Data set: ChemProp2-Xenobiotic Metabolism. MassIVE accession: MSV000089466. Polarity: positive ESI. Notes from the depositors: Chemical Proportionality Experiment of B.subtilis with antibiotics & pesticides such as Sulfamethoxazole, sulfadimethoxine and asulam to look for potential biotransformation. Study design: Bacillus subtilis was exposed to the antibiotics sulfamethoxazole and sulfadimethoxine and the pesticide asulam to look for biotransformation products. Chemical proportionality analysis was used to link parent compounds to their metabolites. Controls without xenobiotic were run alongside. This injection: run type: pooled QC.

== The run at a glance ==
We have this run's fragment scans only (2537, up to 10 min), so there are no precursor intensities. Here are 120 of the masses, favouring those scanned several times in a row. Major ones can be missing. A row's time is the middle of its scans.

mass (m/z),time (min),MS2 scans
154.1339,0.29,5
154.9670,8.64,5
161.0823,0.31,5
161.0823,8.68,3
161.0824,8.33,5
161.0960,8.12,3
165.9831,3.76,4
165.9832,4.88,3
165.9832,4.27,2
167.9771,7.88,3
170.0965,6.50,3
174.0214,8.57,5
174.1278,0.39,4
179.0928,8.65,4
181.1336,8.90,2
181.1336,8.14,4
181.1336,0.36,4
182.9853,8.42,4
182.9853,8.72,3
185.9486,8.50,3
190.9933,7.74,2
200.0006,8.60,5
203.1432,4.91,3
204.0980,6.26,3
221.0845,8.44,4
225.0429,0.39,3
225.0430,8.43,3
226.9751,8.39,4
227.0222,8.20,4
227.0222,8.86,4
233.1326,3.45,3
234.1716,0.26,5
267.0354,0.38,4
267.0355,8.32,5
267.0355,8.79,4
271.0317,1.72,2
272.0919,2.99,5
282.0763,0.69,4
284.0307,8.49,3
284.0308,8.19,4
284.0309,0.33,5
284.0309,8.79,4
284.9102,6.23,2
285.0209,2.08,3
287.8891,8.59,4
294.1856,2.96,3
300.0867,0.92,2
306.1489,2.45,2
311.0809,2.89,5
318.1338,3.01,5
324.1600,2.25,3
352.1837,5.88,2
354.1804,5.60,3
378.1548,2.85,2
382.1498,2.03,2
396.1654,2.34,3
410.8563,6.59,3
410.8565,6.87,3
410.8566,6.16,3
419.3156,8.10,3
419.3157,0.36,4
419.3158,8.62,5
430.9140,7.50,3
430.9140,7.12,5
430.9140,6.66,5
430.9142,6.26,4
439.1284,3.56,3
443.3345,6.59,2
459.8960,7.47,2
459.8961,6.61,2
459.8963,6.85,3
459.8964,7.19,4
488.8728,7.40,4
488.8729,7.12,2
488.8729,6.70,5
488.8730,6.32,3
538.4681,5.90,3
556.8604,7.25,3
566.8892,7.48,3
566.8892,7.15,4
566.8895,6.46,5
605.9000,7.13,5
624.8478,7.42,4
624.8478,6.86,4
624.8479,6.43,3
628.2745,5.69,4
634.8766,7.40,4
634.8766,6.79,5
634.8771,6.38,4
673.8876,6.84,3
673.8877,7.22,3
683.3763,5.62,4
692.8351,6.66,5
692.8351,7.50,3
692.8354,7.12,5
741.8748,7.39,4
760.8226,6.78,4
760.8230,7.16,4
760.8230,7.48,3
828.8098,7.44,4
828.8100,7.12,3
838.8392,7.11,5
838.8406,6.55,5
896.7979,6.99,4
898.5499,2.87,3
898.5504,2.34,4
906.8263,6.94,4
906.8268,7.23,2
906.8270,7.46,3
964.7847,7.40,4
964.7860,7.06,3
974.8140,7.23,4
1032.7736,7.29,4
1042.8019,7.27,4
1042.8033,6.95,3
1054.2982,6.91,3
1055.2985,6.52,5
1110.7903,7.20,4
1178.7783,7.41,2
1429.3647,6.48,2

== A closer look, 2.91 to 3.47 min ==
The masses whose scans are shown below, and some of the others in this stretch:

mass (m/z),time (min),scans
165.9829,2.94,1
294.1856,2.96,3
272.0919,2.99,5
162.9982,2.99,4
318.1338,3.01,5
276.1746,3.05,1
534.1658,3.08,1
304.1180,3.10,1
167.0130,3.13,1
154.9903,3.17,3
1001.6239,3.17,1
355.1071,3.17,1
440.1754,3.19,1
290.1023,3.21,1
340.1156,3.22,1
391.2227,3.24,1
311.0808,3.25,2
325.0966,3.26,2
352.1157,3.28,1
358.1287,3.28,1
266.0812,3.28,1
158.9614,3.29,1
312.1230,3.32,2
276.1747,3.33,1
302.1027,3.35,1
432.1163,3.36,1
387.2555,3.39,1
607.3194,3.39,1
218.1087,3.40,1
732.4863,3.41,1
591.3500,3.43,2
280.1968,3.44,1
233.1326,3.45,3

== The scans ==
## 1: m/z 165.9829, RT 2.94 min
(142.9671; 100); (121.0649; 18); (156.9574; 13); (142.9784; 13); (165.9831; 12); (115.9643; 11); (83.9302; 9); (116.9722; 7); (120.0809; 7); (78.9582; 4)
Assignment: Reads as inorganic or metal-containing ion. Confidence 0.80.

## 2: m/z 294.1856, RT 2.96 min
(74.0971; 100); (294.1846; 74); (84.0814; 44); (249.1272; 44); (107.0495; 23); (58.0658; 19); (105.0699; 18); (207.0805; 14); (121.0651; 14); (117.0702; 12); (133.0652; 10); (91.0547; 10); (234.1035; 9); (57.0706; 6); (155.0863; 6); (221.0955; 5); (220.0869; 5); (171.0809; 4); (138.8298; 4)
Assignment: Ion C20H24NO+, likely [M+H]+ of C20H23NO; structure open. Confidence 0.98. Likely class: Dibenzocycloheptenes.
Structure candidates for C20H23NO [M+H]+, most likely first:
  CN(C)CCC=C1c2ccccc2CCc2cc(O)ccc21 0.06
  CN(C)CCC=C1c2ccccc2CCc2ccc(O)cc21 0.05
  something else 0.89
Peak assignments:
  m/z 57.0706 C4H9+
  m/z 58.0658 C3H8N+
  m/z 74.0971 C4H12N+
  m/z 84.0814 C5H10N+
  m/z 91.0547 C7H7+
  m/z 105.0699 C8H9+
  m/z 107.0495 C7H7O+
  m/z 117.0702 C9H9+
  m/z 121.0651 C8H9O+
  m/z 133.0652 C9H9O+
  m/z 155.0863 C12H11+
  m/z 171.0809 C12H11O+
  m/z 207.0805 C15H11O+ loss of C5H13N
  m/z 249.1272 C18H17O+ loss of C2H7N
  m/z 294.1846 C20H24NO+ (precursor)

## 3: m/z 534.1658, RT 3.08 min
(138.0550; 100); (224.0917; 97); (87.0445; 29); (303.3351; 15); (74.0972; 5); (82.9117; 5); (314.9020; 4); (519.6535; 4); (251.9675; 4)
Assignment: By mass alone: 138.0550 C7H8NO2+, 87.0445 C4H7O2+. Formula candidates: C31H24N3O6+ 0.12. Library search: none.

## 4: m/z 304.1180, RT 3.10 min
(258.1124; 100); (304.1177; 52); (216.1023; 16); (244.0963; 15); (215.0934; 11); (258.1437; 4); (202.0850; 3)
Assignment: Ion C16H18NO5+, likely [M+H]+ of C16H17NO5; structure open. Confidence 0.88.
Peak assignments:
  m/z 216.1023 C13H14NO2+ loss of C3H4O3
  m/z 244.0963 C14H14NO3+ loss of C2H4O2
  m/z 258.1124 C15H16NO3+ loss of CH2O2
  m/z 304.1177 C16H18NO5+ (precursor)

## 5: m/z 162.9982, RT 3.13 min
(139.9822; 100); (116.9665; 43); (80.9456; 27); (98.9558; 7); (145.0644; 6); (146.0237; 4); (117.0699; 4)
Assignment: Reads as inorganic or metal-containing ion. Confidence 0.80.

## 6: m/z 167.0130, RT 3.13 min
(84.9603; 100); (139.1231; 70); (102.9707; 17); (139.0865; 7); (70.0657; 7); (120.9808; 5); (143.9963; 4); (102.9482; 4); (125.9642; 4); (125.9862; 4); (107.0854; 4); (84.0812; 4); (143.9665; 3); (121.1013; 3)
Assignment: Reads as inorganic or metal-containing ion. Confidence 0.80.

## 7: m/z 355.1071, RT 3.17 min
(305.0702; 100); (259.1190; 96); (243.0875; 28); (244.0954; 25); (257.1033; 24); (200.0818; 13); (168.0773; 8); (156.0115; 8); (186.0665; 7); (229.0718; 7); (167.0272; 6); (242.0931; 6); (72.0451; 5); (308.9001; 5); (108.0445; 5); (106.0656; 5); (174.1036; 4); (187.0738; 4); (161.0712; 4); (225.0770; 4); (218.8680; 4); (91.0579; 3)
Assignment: Ion C14H19N4O5S+, likely [M+H]+ of C14H18N4O5S; structure open. Confidence 0.95.
Peak assignments:
  m/z 72.0451 C3H6NO+
  m/z 106.0656 C7H8N+
  m/z 108.0445 C6H6NO+
  m/z 156.0115 C6H6NO2S+
  m/z 161.0712 C9H9N2O+
  m/z 167.0272 C7H7N2OS+
  m/z 168.0773 C7H10N3O2+
  m/z 174.1036 C10H12N3+
  m/z 186.0665 C10H8N3O+
  m/z 200.0818 C11H10N3O+
  m/z 229.0718 C11H9N4O2+
  m/z 242.0931 C13H12N3O2+
  m/z 243.0875 C12H11N4O2+
  m/z 244.0954 C12H12N4O2+•
  m/z 257.1033 C13H13N4O2+
  m/z 259.1190 C13H15N4O2+ loss of CH4O3S
  m/z 305.0702 C13H13N4O3S+

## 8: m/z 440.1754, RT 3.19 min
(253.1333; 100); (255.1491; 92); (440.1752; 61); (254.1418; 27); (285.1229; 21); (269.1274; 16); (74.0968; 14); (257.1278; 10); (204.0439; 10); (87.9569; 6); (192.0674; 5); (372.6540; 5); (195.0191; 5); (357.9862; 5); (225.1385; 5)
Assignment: By mass alone: 74.0968 C4H12N+. No confident formula. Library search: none.

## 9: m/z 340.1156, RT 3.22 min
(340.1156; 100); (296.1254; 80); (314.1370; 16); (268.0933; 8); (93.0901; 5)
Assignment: Ion C17H19NNaO5+, likely [M+Na]+ of C17H19NO5; structure open. This ion alone may not settle the call. Confidence 0.82.
Peak assignments:
  m/z 296.1254 C16H19NNaO3+ loss of CO2
  m/z 340.1156 C17H19NNaO5+ (precursor)

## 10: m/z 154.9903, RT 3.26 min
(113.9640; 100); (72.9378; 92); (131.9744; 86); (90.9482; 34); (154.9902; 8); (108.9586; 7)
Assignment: Reads as inorganic or metal-containing ion. Confidence 0.80.

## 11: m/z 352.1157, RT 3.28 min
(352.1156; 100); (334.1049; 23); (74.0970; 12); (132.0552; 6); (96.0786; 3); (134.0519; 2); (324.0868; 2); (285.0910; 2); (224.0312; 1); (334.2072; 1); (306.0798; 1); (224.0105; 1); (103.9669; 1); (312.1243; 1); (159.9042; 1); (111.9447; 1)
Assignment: Tentative composition C18H19NNaO5+. This ion alone may not settle the call. Confidence 0.57.
Peak assignments:
  m/z 74.0970 C4H12N+
  m/z 96.0786 C4H11NNa+
  m/z 312.1243 C18H18NO4+ loss of HNaO
  m/z 334.1049 C18H17NNaO4+ loss of H2O
  m/z 352.1156 C18H19NNaO5+ (precursor)

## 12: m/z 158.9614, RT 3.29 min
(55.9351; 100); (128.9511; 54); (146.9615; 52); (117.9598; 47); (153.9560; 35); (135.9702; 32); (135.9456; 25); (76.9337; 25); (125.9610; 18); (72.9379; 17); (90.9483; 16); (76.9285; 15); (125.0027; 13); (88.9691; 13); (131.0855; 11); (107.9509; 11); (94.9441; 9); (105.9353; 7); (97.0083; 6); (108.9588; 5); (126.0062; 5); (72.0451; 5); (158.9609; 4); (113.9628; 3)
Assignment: Reads as salt cluster ion. Confidence 0.80.

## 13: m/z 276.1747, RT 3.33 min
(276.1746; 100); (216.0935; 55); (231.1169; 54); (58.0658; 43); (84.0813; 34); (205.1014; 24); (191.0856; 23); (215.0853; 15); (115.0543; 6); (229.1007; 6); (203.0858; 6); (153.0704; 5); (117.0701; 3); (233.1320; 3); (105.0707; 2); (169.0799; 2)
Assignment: Likely cyclobenzaprine, CN(C)CCC=C1c2ccccc2C=Cc2ccccc21 or a close isomer (C20H21N, [M+H]+). Confidence 0.80. Likely class: Dibenzocycloheptenes.
Structure candidates for C20H21N [M+H]+, most likely first:
  cyclobenzaprine, CN(C)CCC=C1c2ccccc2C=Cc2ccccc21 0.43
  something else 0.57
Peak assignments:
  m/z 58.0658 C3H8N+
  m/z 84.0813 C5H10N+
  m/z 105.0707 C8H9+
  m/z 115.0543 C9H7+
  m/z 117.0701 C9H9+
  m/z 153.0704 C12H9+
  m/z 191.0856 C15H11+ loss of C5H11N
  m/z 203.0858 C16H11+ loss of C4H11N
  m/z 205.1014 C16H13+ loss of C4H9N
  m/z 216.0935 C17H12+•
  m/z 231.1169 C18H15+ loss of C2H7N
  m/z 233.1320 C18H17+ loss of C2H5N
  m/z 276.1746 C20H22N+ (precursor)

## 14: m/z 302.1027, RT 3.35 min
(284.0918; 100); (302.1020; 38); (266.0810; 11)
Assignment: Ion C16H16NO5+, likely [M+H]+ of C16H15NO5; structure open. Confidence 0.71.
Structure candidates for C16H15NO5 [M+H]+, most likely first:
  6-Oxolycorine, O=C1c2cc3c(cc2C2C(O)C(O)C=C4CCN1C42)OCO3 0.14
  something else 0.86
Peak assignments:
  m/z 266.0810 C16H12NO3+ loss of 2 H2O
  m/z 284.0918 C16H14NO4+ loss of H2O
  m/z 302.1020 C16H16NO5+ (precursor)

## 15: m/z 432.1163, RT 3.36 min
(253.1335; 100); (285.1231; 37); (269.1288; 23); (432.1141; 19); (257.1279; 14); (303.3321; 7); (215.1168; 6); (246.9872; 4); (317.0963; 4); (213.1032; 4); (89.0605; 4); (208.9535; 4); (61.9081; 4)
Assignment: No confident formula. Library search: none.

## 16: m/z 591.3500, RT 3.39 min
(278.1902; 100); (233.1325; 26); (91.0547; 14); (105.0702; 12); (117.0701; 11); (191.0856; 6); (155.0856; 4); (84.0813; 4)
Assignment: By mass alone: 117.0701 C9H9+, 105.0702 C8H9+, 91.0547 C7H7+. No confident formula. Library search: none.

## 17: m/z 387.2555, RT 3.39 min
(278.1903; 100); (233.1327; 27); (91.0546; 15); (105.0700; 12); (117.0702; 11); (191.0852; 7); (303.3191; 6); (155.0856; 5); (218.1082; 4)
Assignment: By mass alone: 117.0702 C9H9+, 105.0700 C8H9+, 91.0546 C7H7+. Possible markers: 91.0546 (benzyl or tropylium). No confident formula. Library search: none.

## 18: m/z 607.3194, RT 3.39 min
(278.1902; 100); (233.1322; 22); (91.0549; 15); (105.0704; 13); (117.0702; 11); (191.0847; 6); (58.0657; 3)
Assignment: By mass alone: 117.0702 C9H9+, 105.0704 C8H9+, 91.0549 C7H7+. No confident formula. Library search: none.

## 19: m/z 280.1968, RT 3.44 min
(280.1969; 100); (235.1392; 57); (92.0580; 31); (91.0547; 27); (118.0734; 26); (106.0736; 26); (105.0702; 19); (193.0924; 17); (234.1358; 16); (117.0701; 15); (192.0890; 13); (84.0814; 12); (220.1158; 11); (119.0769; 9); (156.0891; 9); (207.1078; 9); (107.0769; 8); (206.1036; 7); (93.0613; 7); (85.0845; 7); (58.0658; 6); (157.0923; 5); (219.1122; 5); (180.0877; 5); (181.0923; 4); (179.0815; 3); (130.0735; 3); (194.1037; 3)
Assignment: Neutral losses: C2H7N to 235.1392. No confident formula. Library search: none.

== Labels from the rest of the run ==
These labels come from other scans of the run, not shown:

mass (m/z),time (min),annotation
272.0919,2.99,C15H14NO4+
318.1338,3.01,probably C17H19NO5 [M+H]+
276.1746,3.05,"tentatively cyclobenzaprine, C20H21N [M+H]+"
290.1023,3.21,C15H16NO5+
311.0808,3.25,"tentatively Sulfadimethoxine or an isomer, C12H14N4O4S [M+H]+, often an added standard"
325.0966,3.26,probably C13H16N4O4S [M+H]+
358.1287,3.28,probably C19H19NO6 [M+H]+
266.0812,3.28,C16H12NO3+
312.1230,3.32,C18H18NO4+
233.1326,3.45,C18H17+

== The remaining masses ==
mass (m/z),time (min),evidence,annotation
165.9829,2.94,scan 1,probably an inorganic or metal-containing ion
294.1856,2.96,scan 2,probably C20H23NO [M+H]+
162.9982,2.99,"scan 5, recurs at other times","probably an inorganic or metal-containing ion (perhaps background, or a peak's tail)"
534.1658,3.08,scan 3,no label
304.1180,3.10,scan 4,probably C16H17NO5 [M+H]+
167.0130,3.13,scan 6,probably an inorganic or metal-containing ion
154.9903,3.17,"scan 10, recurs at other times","probably an inorganic or metal-containing ion (perhaps background, or a peak's tail)"
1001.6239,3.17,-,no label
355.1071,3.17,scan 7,probably C14H18N4O5S [M+H]+
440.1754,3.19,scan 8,no label
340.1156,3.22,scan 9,probably C17H19NO5 [M+Na]+
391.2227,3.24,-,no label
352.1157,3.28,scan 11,tentatively C18H19NNaO5+
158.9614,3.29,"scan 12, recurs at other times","probably a salt cluster ion (perhaps background, or a peak's tail)"
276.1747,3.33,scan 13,"likely cyclobenzaprine or an isomer, C20H21N [M+H]+"
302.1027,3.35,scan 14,probably C16H15NO5 [M+H]+
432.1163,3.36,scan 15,no label
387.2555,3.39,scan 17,no label
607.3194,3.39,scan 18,no label
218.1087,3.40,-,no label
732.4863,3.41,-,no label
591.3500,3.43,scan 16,no label
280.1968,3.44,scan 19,no label